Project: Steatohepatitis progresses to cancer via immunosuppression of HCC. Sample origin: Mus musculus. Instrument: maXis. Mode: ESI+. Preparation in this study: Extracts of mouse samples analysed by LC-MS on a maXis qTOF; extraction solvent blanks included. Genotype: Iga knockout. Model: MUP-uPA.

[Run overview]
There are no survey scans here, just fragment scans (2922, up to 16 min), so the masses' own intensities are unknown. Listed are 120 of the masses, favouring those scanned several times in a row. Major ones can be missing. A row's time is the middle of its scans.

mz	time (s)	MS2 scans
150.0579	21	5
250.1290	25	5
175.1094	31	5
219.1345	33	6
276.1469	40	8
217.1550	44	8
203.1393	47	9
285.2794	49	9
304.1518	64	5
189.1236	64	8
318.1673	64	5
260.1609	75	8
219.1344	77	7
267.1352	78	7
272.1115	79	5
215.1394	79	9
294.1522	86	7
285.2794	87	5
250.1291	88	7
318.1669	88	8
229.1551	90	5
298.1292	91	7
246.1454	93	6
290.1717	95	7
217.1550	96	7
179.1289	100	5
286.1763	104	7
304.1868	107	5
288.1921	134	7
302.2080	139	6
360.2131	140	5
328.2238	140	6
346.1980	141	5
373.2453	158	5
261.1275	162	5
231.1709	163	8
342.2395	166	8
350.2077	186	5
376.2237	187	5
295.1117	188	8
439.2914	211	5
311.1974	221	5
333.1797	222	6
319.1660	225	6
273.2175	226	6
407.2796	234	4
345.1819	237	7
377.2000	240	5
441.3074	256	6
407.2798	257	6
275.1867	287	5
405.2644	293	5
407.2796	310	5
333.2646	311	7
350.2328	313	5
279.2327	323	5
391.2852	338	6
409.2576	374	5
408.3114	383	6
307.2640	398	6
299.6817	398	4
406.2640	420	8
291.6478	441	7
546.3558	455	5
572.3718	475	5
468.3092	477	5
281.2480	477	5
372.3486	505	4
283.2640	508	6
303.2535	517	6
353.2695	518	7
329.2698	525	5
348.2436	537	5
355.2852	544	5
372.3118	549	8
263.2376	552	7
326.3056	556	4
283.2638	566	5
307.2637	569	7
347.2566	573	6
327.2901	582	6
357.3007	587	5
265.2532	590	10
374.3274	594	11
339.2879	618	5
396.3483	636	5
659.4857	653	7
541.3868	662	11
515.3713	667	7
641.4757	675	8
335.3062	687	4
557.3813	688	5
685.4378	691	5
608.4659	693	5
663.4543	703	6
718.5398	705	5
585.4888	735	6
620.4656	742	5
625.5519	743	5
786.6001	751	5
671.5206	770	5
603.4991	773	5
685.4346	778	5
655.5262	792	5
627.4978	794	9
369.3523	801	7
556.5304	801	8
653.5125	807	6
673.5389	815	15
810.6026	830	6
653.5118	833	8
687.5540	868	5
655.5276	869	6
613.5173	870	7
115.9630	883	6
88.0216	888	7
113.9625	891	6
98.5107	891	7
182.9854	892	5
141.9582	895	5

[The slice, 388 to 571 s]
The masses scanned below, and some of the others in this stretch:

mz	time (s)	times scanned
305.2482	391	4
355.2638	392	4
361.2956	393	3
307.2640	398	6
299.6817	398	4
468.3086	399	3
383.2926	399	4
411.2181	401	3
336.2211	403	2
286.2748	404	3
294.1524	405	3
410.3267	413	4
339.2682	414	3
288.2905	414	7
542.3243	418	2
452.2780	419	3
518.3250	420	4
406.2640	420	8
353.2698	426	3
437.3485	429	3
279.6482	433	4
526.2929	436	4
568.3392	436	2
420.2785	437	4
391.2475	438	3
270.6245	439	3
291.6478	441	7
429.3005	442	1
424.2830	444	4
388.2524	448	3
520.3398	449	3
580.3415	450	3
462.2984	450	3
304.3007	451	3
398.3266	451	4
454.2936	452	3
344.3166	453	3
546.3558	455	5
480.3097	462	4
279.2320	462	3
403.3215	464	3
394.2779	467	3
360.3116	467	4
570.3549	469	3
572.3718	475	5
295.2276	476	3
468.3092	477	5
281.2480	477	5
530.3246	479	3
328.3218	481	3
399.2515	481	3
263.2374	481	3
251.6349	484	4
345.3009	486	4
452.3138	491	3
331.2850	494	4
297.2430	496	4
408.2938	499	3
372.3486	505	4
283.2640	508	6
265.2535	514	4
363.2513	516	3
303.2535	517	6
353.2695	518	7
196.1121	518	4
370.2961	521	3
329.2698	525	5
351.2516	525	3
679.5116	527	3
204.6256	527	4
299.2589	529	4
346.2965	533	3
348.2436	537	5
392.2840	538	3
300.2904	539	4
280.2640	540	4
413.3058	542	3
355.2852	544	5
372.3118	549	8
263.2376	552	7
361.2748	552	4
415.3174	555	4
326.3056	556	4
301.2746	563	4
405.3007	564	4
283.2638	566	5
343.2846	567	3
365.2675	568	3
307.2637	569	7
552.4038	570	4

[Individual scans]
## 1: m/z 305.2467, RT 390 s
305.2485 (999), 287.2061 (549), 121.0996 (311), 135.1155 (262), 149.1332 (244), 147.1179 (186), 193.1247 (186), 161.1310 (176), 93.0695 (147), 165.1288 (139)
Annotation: Tentative composition C20H33O2+.

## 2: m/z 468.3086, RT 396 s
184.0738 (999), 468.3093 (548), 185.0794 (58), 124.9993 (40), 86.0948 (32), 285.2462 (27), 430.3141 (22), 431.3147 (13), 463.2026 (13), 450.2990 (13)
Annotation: Composition C22H47NO7P+; not identified further. (p = 1.00) Class: Glycerophospholipids.

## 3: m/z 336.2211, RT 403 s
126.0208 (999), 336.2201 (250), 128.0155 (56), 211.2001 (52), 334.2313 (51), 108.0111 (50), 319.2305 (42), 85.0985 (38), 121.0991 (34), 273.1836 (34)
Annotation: C16H34NO4S+; most likely C16H33NO4S as [M+H]+. No structure assigned. (p = 0.83).
Candidates for C16H33NO4S [M+H]+, with the chance of each: 48% N-tetradecanoyl-taurine, CCCCCCCCCCCCCC(=O)NCCS(=O)(=O)O | 52% something else

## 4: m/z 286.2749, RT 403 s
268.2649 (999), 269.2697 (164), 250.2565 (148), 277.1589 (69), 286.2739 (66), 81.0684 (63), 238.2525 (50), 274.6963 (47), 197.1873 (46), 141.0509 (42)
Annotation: Composition C17H36NO2+; not identified further. A better scan would help confirm this.

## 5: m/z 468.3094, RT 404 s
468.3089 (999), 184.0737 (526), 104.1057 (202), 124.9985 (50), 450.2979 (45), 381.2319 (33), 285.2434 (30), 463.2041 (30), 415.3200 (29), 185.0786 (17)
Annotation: [M+H]+ of LPC 14:0, C22H46NO7P (rule-based lipid annotation). Branching and the place of the chain on the backbone are not determined.

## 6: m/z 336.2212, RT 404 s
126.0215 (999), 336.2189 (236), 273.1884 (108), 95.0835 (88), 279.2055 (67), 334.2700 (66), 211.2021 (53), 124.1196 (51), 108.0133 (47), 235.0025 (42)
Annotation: C16H34NO4S+; most likely C16H33NO4S as [M+H]+. No structure assigned. (p = 0.95). Class: Fatty Acyls.
Candidates for C16H33NO4S [M+H]+, with the chance of each: 43% N-tetradecanoyl-taurine, CCCCCCCCCCCCCC(=O)NCCS(=O)(=O)O | 57% something else

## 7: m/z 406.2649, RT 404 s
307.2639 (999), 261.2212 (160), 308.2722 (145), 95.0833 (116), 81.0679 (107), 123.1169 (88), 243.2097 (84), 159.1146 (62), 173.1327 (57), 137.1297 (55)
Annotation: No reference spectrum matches. No formula scored well. Small ions: 173.1327 C13H17+, 123.1169 C9H15+.

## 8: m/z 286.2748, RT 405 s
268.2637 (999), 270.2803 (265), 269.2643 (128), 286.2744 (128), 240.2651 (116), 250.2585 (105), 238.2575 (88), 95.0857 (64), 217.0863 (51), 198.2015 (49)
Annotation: C17H36NO2+; most likely C17H35NO2 as [M+H]+. No structure assigned. (p = 0.71)

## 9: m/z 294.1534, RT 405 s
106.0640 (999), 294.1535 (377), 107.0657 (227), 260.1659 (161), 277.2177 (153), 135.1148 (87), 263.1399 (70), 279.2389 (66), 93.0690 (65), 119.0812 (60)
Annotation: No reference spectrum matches. No formula scored well. Neutral losses: H2S to 260.1659. Small ions: 119.0812 C4H11N2O2+, 93.0690 C7H9+.

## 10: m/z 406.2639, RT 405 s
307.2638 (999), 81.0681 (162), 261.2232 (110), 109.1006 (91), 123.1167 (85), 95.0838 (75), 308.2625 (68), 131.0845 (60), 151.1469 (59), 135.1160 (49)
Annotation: Tentative composition C20H40NO5S+. Another ion of the same compound would help confirm this. (p = 0.68)

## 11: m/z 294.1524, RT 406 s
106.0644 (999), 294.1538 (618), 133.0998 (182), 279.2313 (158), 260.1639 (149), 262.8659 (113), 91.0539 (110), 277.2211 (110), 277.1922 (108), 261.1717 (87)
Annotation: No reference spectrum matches. Formula candidates: C16H24NO2S+ 0.50. Neutral losses: H2S to 260.1639. Small ions: 106.0644 C7H8N+, 91.0539 C7H7+.

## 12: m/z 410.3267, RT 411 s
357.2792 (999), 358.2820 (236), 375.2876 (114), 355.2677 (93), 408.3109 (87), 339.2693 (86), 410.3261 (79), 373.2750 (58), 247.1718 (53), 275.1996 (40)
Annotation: [M+NH4]+ of C24H40O4; probably ChenoDeoxyCholic acid, CC(CCC(=O)O)C1CCC2C3C(O)CC4CC(O)CCC4(C)C3CCC12C or a near isomer. (p = 0.84) Class: Steroids and steroid derivatives.

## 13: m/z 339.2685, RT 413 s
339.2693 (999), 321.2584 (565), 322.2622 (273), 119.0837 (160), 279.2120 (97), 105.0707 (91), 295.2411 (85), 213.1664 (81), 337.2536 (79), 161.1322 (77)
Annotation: Tentative composition C24H35O+.

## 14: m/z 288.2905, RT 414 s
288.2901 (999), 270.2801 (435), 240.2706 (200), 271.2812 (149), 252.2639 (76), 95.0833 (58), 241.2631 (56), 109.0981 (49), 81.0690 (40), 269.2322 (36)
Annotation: Composition C17H38NO2+; not identified further.

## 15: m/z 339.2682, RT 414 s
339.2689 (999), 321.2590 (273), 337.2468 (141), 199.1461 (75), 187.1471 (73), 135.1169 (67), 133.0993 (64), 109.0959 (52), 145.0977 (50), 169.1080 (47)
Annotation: Tentative composition C24H35O+. A better scan would help confirm this.

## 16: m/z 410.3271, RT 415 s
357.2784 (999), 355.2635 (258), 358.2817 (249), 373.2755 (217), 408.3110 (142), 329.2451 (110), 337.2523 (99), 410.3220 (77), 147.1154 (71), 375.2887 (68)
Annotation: Composition C24H44NO4+; not identified further. (p = 0.95) Class: Steroids and steroid derivatives. A better scan would help confirm this.

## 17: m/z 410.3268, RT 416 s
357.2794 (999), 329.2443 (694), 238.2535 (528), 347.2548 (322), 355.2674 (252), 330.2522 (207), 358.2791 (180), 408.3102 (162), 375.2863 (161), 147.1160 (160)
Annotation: Composition C24H44NO4+; not identified further.

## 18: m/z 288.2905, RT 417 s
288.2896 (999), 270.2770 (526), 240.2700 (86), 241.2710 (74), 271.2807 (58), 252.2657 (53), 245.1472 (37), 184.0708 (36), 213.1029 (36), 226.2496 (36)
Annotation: Composition C17H38NO2+; not identified further.

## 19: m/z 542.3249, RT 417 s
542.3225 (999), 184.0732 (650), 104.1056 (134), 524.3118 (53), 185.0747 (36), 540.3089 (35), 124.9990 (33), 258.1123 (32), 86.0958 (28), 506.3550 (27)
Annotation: Fragments are those of a lysophosphatidylcholine. Mass fits LPC 20:5, C28H48NO7P, as [M+H]+.

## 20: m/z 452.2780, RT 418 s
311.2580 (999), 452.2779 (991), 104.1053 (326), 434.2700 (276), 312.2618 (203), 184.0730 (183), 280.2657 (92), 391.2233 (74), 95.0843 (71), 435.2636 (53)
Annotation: Composition C21H43NO7P+; not identified further. A better scan would help confirm this. (p = 0.96)

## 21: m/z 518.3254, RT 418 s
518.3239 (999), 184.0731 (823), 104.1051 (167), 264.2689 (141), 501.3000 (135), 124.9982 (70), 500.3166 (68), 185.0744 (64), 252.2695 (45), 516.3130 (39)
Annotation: C26H49NO7P+; most likely C26H48NO7P as [M+H]+. No structure assigned. A better scan would help confirm this. (p = 0.76)

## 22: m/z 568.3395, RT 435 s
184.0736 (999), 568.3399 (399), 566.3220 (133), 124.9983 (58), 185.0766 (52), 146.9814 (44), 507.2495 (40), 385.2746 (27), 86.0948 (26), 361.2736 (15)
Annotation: Composition C30H51NO7P+; not identified further. (p = 0.99)

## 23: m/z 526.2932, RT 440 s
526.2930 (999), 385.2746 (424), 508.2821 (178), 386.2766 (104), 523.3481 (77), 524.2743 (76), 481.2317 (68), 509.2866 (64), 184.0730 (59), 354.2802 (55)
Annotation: Composition C27H45NO7P+; not identified further. (p = 1.00)

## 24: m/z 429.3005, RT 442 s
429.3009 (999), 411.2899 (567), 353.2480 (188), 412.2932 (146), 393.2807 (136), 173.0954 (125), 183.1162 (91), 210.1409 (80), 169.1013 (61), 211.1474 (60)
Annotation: Composition C27H41O4+; not identified further. (p = 0.98)

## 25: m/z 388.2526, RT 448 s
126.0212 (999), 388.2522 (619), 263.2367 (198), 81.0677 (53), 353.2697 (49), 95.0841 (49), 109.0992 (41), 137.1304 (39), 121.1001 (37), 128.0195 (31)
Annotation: FA 18:2 amide of taurine, C20H37NO4S, [M+H]+ (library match).

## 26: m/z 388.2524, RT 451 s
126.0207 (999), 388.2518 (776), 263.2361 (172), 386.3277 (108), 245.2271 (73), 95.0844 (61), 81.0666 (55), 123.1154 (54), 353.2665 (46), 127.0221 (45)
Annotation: C20H37NO4S, seen as [M+H]+: FA 18:2 amide of taurine. Double-bond position and branching are not determined.

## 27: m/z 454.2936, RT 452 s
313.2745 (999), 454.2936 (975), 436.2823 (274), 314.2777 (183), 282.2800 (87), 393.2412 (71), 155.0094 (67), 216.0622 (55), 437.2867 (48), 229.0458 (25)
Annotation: lysophosphatidylethanolamine; LPE 16:0; C21H44NO7P; [M+H]+. The spectrum gives chain length, not branching or attachment site.

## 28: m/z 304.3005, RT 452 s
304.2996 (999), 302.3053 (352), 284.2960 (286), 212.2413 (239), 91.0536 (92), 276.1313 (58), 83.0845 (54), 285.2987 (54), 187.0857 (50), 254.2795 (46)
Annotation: Tentative composition C21H38N+.

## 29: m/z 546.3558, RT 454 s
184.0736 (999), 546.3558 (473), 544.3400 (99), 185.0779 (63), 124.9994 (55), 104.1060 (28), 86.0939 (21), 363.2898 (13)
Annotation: [M+H]+ of LPC 20:3, C28H52NO7P (rule-based lipid annotation).

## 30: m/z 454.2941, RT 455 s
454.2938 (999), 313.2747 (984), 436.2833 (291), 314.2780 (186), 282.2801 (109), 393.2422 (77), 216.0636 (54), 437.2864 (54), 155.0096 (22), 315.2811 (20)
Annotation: lysophosphatidylethanolamine; LPE 16:0; C21H44NO7P; [M+H]+.

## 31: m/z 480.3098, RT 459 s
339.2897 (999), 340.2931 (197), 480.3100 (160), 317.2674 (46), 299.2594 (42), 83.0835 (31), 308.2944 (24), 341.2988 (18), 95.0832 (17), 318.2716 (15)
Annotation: LPE 18:1, C23H46NO7P, [M+H]+; lysophosphatidylethanolamine by its class-specific fragments. The chain is known only by its carbons and double bonds.

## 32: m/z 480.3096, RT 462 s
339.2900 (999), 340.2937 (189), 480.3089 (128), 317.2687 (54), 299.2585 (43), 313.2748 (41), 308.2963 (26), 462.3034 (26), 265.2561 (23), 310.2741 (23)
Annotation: lysophosphatidylethanolamine; LPE 18:1; C23H46NO7P; [M+H]+.

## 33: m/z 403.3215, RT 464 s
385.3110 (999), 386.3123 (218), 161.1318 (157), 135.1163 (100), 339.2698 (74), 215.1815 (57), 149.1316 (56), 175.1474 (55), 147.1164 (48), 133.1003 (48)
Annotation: Composition C26H43O3+; not identified further. (p = 1.00) Class: Steroids and steroid derivatives.

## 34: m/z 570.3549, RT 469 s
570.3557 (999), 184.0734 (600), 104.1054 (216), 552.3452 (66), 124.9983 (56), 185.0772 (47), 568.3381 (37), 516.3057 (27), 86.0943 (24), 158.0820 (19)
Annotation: [M+H]+ of LPC 22:5, C30H52NO7P (rule-based lipid annotation). Double-bond position and branching are not determined.

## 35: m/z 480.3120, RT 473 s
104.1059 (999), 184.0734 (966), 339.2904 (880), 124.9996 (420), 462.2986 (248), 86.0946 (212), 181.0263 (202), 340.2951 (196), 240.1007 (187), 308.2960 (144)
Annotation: Composition C23H47NO7P+; not identified further. (p = 1.00)

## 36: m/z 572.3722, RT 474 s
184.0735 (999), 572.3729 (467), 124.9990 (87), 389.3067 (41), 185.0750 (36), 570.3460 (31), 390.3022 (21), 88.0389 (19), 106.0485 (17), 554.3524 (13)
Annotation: C30H54NO7P, seen as [M+H]+: LPC 22:4.

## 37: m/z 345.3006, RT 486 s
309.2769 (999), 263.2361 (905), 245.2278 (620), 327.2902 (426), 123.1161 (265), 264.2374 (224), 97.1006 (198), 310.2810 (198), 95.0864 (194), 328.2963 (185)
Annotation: C20H41O4+; most likely C20H40O4 as [M+H]+. No structure assigned. (p = 0.95) Class: Fatty Acyls.

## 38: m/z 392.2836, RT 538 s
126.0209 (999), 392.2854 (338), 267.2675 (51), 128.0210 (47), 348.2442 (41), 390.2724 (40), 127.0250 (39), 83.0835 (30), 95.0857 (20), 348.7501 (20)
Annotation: C20H42NO4S+; most likely C20H41NO4S as [M+H]+. No structure assigned. (p = 0.97). Class: Fatty Acyls.
Candidates for C20H41NO4S [M+H]+, with the chance of each: 34% Tau-C18:0, CCCCCCCCCCCCCCCCCC(=O)NCCS(=O)(=O)O | 66% something else

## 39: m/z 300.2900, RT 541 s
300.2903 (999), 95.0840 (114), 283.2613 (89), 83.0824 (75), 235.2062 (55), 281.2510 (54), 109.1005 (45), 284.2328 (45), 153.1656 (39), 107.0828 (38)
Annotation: Composition C18H38NO2+; not identified further.

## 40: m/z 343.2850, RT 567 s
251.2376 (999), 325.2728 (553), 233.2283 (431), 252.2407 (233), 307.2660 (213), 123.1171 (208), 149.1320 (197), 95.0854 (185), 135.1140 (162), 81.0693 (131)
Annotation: Tentatively the lipid MG 17:1 (C20H38O4, [M+H]+). A better scan would help confirm this. (p = 0.69)

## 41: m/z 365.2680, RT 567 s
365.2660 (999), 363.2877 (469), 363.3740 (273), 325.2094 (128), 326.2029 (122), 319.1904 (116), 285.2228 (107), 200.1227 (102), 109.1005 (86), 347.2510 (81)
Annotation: Elutes with scan 40, and the two masses fit one molecule, C20H38O4, as [M+H]+ there and [M+Na]+ here. The ion is then C20H38NaO4+.

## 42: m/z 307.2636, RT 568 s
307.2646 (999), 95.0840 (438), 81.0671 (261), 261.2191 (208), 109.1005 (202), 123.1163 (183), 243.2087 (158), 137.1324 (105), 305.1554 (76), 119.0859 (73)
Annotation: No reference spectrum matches. No formula scored well. Small ions: 137.1324 C10H17+, 123.1163 C9H15+, 119.0859 C9H11+, 109.1005 C8H13+.

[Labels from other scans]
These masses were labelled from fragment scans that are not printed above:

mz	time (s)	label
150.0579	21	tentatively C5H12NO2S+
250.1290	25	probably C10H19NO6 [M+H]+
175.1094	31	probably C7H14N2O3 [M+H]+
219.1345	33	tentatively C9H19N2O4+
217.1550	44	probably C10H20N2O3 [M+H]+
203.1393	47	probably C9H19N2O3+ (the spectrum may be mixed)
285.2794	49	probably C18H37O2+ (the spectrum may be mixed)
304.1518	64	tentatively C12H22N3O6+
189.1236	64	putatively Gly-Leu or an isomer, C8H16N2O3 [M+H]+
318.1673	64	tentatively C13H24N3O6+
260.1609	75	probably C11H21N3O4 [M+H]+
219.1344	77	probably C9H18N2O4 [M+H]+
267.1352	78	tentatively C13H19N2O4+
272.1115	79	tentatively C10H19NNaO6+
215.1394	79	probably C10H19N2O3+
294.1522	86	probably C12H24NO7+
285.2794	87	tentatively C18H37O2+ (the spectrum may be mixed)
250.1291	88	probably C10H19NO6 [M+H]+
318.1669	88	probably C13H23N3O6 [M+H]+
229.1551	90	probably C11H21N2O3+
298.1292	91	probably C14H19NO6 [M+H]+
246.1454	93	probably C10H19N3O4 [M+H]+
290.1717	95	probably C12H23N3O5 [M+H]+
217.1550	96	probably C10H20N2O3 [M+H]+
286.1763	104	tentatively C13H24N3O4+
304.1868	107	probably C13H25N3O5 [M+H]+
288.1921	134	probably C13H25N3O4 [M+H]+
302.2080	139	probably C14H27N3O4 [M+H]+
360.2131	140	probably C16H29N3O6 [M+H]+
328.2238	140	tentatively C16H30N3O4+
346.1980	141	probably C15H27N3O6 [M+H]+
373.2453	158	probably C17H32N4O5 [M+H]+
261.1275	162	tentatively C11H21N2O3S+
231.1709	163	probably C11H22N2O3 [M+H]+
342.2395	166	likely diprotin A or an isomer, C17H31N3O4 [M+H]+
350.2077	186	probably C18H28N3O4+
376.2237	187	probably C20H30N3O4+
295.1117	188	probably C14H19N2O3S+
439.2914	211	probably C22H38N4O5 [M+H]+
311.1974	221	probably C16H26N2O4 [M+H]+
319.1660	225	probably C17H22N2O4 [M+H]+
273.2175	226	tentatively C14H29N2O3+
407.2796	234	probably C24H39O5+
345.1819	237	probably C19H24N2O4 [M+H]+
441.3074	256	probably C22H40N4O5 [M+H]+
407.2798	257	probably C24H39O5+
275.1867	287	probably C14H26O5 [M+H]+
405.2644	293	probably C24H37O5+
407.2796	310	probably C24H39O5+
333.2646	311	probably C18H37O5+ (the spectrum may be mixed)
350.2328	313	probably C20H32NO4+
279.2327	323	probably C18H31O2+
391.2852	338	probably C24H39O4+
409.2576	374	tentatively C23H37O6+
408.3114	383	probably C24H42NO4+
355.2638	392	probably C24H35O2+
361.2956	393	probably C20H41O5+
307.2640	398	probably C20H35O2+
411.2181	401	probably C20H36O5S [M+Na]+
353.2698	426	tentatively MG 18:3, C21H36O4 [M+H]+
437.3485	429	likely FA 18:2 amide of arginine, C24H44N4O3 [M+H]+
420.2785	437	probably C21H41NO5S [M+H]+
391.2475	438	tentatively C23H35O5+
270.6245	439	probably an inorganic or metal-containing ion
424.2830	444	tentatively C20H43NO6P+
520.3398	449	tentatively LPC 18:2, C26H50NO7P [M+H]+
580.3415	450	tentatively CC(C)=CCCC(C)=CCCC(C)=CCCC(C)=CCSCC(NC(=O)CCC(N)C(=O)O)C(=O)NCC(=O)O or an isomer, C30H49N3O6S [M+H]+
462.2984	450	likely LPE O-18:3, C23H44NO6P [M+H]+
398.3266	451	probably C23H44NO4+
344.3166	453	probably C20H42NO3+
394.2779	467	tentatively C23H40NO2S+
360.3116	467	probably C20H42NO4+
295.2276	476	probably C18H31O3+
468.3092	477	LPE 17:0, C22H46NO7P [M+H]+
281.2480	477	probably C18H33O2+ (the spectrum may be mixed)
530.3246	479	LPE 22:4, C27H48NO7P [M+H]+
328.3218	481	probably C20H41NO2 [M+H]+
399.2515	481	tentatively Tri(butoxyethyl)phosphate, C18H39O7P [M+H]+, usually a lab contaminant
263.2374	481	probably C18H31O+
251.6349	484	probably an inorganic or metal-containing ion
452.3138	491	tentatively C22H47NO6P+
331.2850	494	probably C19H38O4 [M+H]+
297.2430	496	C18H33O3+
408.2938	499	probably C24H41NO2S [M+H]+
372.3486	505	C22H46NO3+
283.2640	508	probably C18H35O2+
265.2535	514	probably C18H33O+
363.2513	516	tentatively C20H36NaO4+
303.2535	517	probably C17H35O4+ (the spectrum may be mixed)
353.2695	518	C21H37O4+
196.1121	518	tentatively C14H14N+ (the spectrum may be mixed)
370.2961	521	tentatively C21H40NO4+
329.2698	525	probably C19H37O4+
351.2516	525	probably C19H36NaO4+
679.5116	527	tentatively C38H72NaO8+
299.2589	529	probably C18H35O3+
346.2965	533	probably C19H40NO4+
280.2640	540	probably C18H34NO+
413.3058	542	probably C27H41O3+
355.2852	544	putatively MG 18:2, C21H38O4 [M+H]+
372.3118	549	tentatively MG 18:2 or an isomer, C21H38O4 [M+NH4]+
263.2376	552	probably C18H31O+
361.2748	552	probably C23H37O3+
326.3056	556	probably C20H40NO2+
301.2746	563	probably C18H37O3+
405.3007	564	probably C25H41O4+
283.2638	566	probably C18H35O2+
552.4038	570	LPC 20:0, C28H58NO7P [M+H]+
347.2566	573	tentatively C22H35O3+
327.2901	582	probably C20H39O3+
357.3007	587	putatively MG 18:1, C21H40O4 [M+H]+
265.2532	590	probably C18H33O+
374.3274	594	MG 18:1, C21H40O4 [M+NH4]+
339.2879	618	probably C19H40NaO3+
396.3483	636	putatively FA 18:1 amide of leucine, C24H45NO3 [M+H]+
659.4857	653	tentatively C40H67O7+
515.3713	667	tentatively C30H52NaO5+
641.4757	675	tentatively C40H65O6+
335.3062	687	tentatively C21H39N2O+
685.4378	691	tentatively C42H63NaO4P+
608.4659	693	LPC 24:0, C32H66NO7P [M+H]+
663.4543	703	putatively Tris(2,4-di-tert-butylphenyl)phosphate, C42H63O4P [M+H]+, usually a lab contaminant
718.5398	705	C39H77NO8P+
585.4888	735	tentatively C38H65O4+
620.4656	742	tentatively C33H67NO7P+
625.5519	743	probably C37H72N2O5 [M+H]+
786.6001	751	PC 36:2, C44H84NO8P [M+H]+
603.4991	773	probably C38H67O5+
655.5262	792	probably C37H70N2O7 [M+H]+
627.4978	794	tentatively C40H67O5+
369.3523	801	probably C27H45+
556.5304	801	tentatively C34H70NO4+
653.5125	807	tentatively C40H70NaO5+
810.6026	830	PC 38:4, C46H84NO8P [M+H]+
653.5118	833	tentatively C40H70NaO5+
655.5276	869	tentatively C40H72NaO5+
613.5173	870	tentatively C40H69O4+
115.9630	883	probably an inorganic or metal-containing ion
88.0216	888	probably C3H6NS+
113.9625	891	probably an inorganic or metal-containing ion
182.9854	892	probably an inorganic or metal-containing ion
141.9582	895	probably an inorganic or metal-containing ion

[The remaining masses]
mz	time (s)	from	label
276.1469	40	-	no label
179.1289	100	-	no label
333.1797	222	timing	probably [M+Na]+ of the molecule that gives 311.1974 (C16H26N2O4)
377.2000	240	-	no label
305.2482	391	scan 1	tentatively C20H33O2+
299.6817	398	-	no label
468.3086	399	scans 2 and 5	LPC 14:0, C22H46NO7P [M+H]+
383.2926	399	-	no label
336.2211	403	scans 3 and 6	probably C16H33NO4S [M+H]+
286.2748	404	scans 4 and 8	probably C17H35NO2 [M+H]+
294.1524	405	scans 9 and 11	no label
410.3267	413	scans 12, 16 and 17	likely ChenoDeoxyCholic acid or an isomer, C24H40O4 [M+NH4]+
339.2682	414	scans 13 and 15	tentatively C24H35O+
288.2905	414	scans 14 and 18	probably C17H38NO2+
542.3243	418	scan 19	LPC 20:5, C28H48NO7P [M+H]+
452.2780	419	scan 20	probably C21H43NO7P+
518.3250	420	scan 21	probably C26H48NO7P [M+H]+
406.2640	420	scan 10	tentatively C20H40NO5S+
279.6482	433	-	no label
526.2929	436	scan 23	C27H45NO7P+
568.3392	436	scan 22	C30H51NO7P+
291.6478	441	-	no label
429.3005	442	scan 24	C27H41O4+
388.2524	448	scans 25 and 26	putatively FA 18:2 amide of taurine, C20H37NO4S [M+H]+
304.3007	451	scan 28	tentatively C21H38N+
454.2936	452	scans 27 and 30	LPE 16:0, C21H44NO7P [M+H]+
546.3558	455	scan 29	LPC 20:3, C28H52NO7P [M+H]+
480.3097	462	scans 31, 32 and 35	LPE 18:1, C23H46NO7P [M+H]+
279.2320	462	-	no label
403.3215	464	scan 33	C26H43O3+
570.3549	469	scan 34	LPC 22:5, C30H52NO7P [M+H]+
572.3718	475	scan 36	putatively LPC 22:4, C30H54NO7P [M+H]+
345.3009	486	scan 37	probably C20H40O4 [M+H]+
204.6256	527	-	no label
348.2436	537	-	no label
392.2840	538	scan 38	probably C20H41NO4S [M+H]+
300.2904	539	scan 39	probably C18H38NO2+
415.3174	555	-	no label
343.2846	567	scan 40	tentatively MG 17:1, C20H38O4 [M+H]+
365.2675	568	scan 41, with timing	probably [M+Na]+ of the molecule that gives 343.2846 (tentatively MG 17:1)
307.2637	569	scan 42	no label
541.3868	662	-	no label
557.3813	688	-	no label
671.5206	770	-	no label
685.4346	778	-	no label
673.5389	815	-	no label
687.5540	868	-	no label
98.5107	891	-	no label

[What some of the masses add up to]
- At 221 s, 2 masses probably come from one molecule, C16H26N2O4: 311.1974 [M+H]+ and 333.1797 [M+Na]+.
- At 567 s, 2 masses probably come from one molecule, tentatively MG 17:1 (C20H38O4): 343.2846 [M+H]+ and 365.2675 [M+Na]+.